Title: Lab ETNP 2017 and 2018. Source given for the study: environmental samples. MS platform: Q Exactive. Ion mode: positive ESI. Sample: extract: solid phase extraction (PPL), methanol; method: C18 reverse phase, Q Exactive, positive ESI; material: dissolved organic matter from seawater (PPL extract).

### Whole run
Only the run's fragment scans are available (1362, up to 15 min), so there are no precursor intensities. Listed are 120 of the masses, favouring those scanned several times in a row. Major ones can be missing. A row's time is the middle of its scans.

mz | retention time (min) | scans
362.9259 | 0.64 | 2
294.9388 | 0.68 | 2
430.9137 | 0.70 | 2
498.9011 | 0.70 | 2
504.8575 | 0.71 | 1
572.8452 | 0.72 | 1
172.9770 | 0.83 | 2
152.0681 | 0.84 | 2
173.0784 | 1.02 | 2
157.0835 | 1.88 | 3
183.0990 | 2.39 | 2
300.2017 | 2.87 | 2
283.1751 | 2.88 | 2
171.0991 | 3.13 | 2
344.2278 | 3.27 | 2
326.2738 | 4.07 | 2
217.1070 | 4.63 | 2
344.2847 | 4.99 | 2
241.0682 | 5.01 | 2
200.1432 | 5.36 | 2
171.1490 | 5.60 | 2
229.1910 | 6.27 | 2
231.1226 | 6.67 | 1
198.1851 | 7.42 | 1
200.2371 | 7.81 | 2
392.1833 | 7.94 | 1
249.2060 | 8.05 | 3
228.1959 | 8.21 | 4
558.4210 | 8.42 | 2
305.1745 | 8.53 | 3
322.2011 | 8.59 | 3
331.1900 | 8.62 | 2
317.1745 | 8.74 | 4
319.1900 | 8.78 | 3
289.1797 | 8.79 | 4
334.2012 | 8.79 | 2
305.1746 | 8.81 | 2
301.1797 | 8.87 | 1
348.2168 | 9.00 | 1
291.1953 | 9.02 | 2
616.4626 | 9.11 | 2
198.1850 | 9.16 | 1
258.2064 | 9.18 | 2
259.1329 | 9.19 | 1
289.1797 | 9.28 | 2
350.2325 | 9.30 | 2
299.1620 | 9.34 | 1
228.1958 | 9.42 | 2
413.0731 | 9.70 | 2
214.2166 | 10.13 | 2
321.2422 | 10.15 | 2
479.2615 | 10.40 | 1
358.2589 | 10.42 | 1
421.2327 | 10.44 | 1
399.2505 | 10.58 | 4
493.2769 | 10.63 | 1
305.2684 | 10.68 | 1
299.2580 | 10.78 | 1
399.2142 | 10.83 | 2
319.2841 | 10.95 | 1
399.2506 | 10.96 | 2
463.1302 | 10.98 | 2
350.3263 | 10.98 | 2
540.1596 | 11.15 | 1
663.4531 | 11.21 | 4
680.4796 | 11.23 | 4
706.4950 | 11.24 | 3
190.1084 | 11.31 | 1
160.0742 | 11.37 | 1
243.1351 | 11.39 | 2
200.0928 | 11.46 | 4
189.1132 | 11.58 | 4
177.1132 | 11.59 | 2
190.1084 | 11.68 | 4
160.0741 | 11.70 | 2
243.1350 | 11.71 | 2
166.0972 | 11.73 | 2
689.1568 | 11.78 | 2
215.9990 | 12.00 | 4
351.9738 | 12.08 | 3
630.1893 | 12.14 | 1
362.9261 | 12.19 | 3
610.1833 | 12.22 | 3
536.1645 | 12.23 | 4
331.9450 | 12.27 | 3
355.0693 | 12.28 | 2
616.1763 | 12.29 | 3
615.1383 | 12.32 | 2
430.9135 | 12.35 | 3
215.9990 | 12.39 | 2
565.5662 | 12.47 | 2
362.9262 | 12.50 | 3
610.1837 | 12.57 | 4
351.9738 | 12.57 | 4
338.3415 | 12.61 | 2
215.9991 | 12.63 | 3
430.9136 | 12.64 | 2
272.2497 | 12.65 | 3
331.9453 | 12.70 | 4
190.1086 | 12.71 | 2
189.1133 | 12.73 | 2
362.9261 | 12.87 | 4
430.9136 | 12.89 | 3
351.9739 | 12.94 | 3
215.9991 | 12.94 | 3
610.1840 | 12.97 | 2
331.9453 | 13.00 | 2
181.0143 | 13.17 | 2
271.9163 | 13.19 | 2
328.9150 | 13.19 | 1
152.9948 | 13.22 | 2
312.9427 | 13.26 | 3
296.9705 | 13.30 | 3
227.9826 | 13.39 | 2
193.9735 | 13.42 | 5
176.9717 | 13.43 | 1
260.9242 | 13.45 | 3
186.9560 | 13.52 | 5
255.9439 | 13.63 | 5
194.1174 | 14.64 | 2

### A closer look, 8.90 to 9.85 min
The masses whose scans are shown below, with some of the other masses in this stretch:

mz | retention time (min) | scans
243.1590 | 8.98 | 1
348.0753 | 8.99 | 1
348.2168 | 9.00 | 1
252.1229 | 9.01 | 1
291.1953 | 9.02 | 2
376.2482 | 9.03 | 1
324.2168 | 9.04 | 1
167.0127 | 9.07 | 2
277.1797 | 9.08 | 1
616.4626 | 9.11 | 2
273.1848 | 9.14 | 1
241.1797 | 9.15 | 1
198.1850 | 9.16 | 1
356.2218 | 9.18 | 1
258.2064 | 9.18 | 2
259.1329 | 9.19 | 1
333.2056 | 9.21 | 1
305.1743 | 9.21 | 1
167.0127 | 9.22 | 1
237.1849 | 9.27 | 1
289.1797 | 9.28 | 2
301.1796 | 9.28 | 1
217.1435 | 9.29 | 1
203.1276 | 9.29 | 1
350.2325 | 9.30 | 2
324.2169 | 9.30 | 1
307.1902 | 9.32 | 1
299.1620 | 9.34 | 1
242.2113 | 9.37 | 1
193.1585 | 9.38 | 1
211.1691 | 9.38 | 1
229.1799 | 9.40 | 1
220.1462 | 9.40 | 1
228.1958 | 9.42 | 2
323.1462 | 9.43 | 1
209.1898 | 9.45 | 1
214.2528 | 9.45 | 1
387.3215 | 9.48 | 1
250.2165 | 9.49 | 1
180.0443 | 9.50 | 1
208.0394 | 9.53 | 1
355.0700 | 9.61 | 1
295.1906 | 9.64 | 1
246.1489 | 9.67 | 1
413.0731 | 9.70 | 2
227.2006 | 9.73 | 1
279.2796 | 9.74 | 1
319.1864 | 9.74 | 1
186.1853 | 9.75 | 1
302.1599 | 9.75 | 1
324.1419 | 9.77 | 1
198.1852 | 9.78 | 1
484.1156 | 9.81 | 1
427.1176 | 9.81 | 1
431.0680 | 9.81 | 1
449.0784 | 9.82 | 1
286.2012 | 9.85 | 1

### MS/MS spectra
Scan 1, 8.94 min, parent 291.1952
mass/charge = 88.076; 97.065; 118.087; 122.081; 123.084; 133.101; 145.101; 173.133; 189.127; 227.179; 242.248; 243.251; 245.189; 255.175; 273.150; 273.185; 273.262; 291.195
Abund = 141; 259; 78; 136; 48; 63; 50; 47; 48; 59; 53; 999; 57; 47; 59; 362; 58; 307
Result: The ion is C18H27O3+.

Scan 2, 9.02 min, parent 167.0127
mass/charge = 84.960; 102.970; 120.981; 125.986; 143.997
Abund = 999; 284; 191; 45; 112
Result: Reads as inorganic or metal-containing ion.

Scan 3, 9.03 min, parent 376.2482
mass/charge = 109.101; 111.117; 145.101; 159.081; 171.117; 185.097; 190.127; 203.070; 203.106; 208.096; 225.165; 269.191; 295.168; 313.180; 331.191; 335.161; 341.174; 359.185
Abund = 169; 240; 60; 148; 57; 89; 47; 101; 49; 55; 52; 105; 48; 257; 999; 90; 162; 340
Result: The ion is C22H34NO4+.
Annotated peaks: 331.191: C20H27O4+; 313.180: C20H25O3+; 269.191: C19H25O+; 225.165: C17H21+; 208.096: C11H14NO3+; 203.106: C13H15O2+; 203.070: C12H11O3+; 185.097: C13H13O+; 171.117: C13H15+; 159.081: C11H11O+; 145.101: C11H13+; 111.117: C8H15+; 109.101: C8H13+

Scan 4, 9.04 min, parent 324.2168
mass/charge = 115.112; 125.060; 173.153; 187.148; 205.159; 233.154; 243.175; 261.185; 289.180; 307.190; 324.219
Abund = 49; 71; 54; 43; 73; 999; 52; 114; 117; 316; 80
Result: Ion C18H30NO4+, likely [M+NH4]+ of C18H26O4; structure open.
Annotated peaks: 324.219: C18H30NO4+ (precursor); 307.190: C18H27O4+; 289.180: C18H25O3+; 261.185: C17H25O2+; 243.175: C17H23O+; 233.154: C15H21O2+; 205.159: C14H21O+; 187.148: C14H19+; 173.153: C10H21O2+; 125.060: C7H9O2+; 115.112: C7H15O+

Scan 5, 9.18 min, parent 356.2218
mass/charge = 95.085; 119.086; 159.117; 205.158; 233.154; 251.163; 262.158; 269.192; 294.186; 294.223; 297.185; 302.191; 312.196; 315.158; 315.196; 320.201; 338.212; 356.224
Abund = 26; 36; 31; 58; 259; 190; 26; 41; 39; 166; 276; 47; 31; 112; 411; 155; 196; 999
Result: The ion is C22H30NO3+.
Annotated peaks: 356.224: C22H30NO3+ (precursor); 338.212: C22H28NO2+; 320.201: C22H26NO+; 315.196: C20H27O3+; 312.196: C20H26NO2+; 302.191: C22H24N+; 297.185: C20H25O2+; 294.223: C21H28N+; 294.186: C20H24NO+; 262.158: C19H20N+; 233.154: C15H21O2+; 205.158: C14H21O+; 159.117: C12H15+; 119.086: C9H11+; 95.085: C7H11+

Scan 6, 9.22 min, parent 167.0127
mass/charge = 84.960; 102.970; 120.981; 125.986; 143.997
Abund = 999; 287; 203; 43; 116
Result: Reads as inorganic or metal-containing ion.

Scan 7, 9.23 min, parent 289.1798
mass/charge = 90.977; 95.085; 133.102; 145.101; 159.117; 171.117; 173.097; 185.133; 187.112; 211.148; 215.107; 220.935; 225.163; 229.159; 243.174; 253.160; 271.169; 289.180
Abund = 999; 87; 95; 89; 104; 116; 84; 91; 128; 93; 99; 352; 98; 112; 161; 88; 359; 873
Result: The ion is C18H25O3+. This scan alone may not settle the call.

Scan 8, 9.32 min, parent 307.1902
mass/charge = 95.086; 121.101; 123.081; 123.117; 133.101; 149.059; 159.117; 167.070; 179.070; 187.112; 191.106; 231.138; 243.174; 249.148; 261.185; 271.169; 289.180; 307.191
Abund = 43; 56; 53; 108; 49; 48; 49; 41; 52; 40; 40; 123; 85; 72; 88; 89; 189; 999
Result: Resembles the [M+H-H2O]+ spectrum of artemisinin (CC1CCC2C(C)C(=O)OC3OC4(C)CCC1C32OO4, m/z 265.1434); the precursor differs by +C3H6. Ion formula C18H27O4+. The scaffold is a hypothesis.
Annotated peaks: 307.191: C18H27O4+ (precursor); 289.180: C18H25O3+; 271.169: C18H23O2+; 261.185: C17H25O2+; 249.148: C15H21O3+; 243.174: C17H23O+; 231.138: C15H19O2+; 191.106: C12H15O2+; 187.112: C13H15O+; 159.117: C12H15+; 133.101: C10H13+; 123.117: C9H15+; 123.081: C8H11O+; 121.101: C9H13+; 95.086: C7H11+

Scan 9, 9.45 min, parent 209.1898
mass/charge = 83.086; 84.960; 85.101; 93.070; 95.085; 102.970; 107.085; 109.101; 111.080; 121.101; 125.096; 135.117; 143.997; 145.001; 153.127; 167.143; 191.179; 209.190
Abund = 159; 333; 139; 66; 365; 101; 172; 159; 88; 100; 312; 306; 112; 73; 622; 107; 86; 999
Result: The ion is C14H25O+.
Annotated peaks: 209.190: C14H25O+ (precursor); 191.179: C14H23+; 167.143: C11H19O+; 153.127: C10H17O+; 135.117: C10H15+; 125.096: C8H13O+; 121.101: C9H13+; 111.080: C7H11O+; 109.101: C8H13+; 107.085: C8H11+; 95.085: C7H11+; 93.070: C7H9+; 85.101: C6H13+; 83.086: C6H11+

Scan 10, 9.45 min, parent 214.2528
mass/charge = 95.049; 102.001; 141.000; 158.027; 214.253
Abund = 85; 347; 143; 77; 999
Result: Tentative composition C14H32N+. This scan alone may not settle the call.

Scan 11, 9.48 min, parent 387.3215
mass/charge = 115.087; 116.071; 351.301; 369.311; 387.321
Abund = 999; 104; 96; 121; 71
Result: Ion C21H43N2O4+, likely [M+H]+ of C21H42N2O4; structure open. Class: Carboxylic acids and derivatives.
Annotated peaks: 387.321: C21H43N2O4+ (precursor); 369.311: C21H41N2O3+; 351.301: C21H39N2O2+; 116.071: C5H10NO2+; 115.087: C5H11N2O+

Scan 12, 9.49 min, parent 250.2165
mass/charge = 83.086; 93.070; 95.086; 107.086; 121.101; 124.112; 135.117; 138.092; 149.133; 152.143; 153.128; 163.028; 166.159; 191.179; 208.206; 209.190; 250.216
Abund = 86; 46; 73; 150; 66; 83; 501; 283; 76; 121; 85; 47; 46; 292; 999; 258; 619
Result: The ion is C16H28NO+.
Annotated peaks: 250.216: C16H28NO+ (precursor); 209.190: C14H25O+; 208.206: C14H26N+; 191.179: C14H23+; 166.159: C11H20N+; 153.128: C10H17O+; 152.143: C10H18N+; 149.133: C11H17+; 138.092: C8H12NO+; 135.117: C10H15+; 124.112: C8H14N+; 121.101: C9H13+; 107.086: C8H11+; 95.086: C7H11+; 93.070: C7H9+; 83.086: C6H11+

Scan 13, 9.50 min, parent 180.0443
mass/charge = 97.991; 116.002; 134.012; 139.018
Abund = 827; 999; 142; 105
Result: Probably not a sample metabolite as such: calcium adduct ion, CaC6H10N3O+.

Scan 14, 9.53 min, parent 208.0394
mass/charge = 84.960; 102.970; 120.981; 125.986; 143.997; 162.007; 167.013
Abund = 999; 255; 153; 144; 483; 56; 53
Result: Probably not a sample metabolite as such: calcium adduct ion, CaC7H10N3O2+.

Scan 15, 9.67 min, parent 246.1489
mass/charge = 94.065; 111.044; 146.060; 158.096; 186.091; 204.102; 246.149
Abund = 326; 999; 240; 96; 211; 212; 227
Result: Ion C15H20NO2+, likely [M+H]+ of C15H19NO2; structure open.
Annotated peaks: 246.149: C15H20NO2+ (precursor); 204.102: C12H14NO2+; 186.091: C12H12NO+; 158.096: C11H12N+; 146.060: C9H8NO+; 111.044: C6H7O2+; 94.065: C6H8N+

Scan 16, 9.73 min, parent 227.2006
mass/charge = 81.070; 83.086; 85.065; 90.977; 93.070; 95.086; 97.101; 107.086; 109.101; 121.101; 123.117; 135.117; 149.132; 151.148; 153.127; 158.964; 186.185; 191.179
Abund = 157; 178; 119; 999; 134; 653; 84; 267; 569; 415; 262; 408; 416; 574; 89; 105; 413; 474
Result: Ion C14H27O2+, likely [M+H]+ of C14H26O2; structure open.
Annotated peaks: 191.179: C14H23+; 153.127: C10H17O+; 151.148: C11H19+; 149.132: C11H17+; 123.117: C9H15+; 121.101: C9H13+; 109.101: C8H13+; 107.086: C8H11+; 97.101: C7H13+; 95.086: C7H11+; 93.070: C7H9+; 85.065: C5H9O+; 83.086: C6H11+; 81.070: C6H9+

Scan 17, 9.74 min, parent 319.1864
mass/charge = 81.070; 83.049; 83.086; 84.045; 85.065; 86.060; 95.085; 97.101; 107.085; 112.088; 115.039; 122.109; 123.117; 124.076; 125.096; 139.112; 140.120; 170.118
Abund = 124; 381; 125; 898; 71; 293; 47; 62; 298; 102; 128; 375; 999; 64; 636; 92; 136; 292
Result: C14H27N2O6+ fits the precursor's mass; [M+H]+ of C14H26N2O6. Structure not assigned.
Annotated peaks: 170.118: C9H16NO2+; 139.112: C9H15O+; 125.096: C8H13O+; 124.076: C7H10NO+; 123.117: C9H15+; 115.039: C5H7O3+; 107.085: C8H11+; 97.101: C7H13+; 95.085: C7H11+; 86.060: C4H8NO+; 85.065: C5H9O+; 84.045: C4H6NO+; 83.086: C6H11+; 83.049: C5H7O+; 81.070: C6H9+

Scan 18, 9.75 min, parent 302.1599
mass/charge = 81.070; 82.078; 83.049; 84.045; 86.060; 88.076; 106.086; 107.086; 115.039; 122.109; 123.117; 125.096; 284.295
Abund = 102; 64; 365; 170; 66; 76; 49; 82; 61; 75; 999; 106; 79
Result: Tentative composition C14H24NO6+.
Annotated peaks: 125.096: C8H13O+; 123.117: C9H15+; 115.039: C5H7O3+; 107.086: C8H11+; 106.086: C4H12NO2+; 88.076: C4H10NO+; 86.060: C4H8NO+; 84.045: C4H6NO+; 83.049: C5H7O+; 81.070: C6H9+

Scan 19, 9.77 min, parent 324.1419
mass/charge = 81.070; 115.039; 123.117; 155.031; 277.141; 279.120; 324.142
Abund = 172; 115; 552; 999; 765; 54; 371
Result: Ion C14H23NNaO6+, likely [M+Na]+ of C14H23NO6; structure open. Class: Fatty Acyls.
Annotated peaks: 324.142: C14H23NNaO6+ (precursor); 279.120: C13H20NaO5+; 155.031: C5H8NaO4+; 123.117: C9H15+; 115.039: C5H7O3+; 81.070: C6H9+

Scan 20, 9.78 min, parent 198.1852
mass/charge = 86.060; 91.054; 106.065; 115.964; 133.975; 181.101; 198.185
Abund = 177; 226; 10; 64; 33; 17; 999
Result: Tentatively N-Octyl-2-pyrrolidone, CCCCCCCCN1CCCC1=O (C12H23NO, [M+H]+).
Ranked candidates for C12H23NO [M+H]+: N-Octyl-2-pyrrolidone, CCCCCCCCN1CCCC1=O 68%; N-octylbut-2-enamide, CC=CC(=O)NCCCCCCCC 4%; something else 28%
Annotated peaks: 198.185: C12H24NO+ (precursor); 91.054: C7H7+; 86.060: C4H8NO+

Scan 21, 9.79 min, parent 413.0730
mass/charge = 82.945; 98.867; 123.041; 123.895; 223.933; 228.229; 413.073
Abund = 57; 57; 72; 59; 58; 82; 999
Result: Reads as inorganic or metal-containing ion.

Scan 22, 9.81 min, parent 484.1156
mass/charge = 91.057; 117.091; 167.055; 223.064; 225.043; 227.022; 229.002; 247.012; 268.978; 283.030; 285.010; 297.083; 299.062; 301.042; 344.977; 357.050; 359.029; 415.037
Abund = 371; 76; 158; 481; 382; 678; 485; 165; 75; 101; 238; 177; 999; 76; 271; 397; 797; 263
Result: Reads as siloxane background ion.

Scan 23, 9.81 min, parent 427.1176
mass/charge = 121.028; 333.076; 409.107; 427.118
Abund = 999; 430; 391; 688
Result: Tentative composition C26H19O6+.
Annotated peaks: 427.118: C26H19O6+ (precursor); 409.107: C26H17O5+; 333.076: C20H13O5+; 121.028: C7H5O2+

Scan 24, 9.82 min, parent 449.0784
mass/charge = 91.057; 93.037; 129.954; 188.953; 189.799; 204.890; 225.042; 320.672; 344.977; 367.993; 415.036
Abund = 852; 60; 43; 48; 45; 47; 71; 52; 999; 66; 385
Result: Ranked ion formulas (unconfirmed): C21H16F3N2O4S+ 0.52. The first would be C21H15F3N2O4S as [M+H]+. Under C21H16F3N2O4S+: fragment formulas: 415.036 C20H10F3N2O3S+, 93.037 C3H9OS+. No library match.

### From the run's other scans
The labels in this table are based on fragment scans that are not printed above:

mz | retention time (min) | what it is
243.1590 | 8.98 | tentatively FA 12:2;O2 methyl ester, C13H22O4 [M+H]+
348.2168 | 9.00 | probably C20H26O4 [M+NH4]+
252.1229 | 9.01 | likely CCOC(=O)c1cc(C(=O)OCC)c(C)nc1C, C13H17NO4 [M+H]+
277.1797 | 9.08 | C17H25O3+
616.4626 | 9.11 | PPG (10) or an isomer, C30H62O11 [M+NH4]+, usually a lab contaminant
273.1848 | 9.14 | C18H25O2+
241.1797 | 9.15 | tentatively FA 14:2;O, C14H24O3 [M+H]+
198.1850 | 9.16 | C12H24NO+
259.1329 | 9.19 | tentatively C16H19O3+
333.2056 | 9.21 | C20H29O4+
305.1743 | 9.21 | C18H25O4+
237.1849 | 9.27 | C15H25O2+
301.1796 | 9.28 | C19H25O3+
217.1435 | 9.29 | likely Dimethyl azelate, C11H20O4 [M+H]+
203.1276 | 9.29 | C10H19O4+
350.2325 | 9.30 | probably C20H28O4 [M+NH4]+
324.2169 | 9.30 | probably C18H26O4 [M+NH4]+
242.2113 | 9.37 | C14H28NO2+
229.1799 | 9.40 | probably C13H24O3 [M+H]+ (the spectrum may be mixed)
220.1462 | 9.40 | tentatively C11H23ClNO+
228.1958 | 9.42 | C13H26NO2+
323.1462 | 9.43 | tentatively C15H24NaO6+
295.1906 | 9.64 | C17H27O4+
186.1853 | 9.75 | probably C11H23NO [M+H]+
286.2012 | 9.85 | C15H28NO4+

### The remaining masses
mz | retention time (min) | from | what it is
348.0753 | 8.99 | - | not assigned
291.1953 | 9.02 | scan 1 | probably C18H27O3+
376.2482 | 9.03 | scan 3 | C22H34NO4+
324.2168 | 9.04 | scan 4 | probably C18H26O4 [M+NH4]+
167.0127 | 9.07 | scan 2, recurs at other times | probably an inorganic or metal-containing ion (perhaps background, or a peak's tail)
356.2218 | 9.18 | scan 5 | C22H30NO3+
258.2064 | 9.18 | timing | probably [M+NH4]+ of the molecule that gives 241.1797 (tentatively FA 14:2;O)
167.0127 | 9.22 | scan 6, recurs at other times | probably an inorganic or metal-containing ion (perhaps background, or a peak's tail)
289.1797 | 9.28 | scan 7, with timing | probably [M+H-H2O]+ of the molecule that gives 324.2169 (C18H26O4)
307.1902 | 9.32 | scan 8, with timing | probably [M+H]+ of the molecule that gives 324.2169 (C18H26O4)
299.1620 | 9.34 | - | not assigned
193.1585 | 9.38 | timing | probably [M+H-2H2O]+ of the molecule that gives 229.1799 (C13H24O3)
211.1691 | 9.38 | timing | probably [M+H-H2O]+ of the molecule that gives 229.1799 (C13H24O3)
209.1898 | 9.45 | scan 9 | C14H25O+
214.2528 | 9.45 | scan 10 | tentatively C14H32N+
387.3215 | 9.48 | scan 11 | probably C21H42N2O4 [M+H]+
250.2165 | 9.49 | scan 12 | C16H28NO+
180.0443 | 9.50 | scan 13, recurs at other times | probably a calcium adduct ion (perhaps background, or a peak's tail)
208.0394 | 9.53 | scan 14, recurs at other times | probably a calcium adduct ion (perhaps background, or a peak's tail)
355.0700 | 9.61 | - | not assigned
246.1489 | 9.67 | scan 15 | probably C15H19NO2 [M+H]+
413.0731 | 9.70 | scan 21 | probably an inorganic or metal-containing ion
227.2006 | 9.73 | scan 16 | probably C14H26O2 [M+H]+
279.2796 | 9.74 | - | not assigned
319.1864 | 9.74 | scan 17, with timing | probably [M+NH4]+ of the molecule that gives 324.1419 (C14H23NO6)
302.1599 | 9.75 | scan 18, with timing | probably [M+H]+ of the molecule that gives 324.1419 (C14H23NO6)
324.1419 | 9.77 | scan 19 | probably C14H23NO6 [M+Na]+
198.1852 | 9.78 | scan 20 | tentatively N-Octyl-2-pyrrolidone, C12H23NO [M+H]+, usually a lab contaminant
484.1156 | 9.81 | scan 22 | probably a siloxane background ion
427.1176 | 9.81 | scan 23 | tentatively C26H19O6+
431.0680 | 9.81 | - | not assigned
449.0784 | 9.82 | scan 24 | not assigned

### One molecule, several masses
- At 9.15 min, 2 masses probably come from one molecule, tentatively FA 14:2;O (C14H24O3): 241.1797 [M+H]+ and 258.2064 [M+NH4]+.
- At 9.30 min, 3 masses probably come from one molecule, C18H26O4: 324.2169 [M+NH4]+, 307.1902 [M+H]+ and 289.1797 [M+H-H2O]+.
- At 9.40 min, 3 masses probably come from one molecule, C13H24O3: 229.1799 [M+H]+, 211.1691 [M+H-H2O]+ and 193.1585 [M+H-2H2O]+.
- At 9.77 min, 3 masses probably come from one molecule, C14H23NO6: 324.1419 [M+Na]+, 302.1599 [M+H]+ and 319.1864 [M+NH4]+.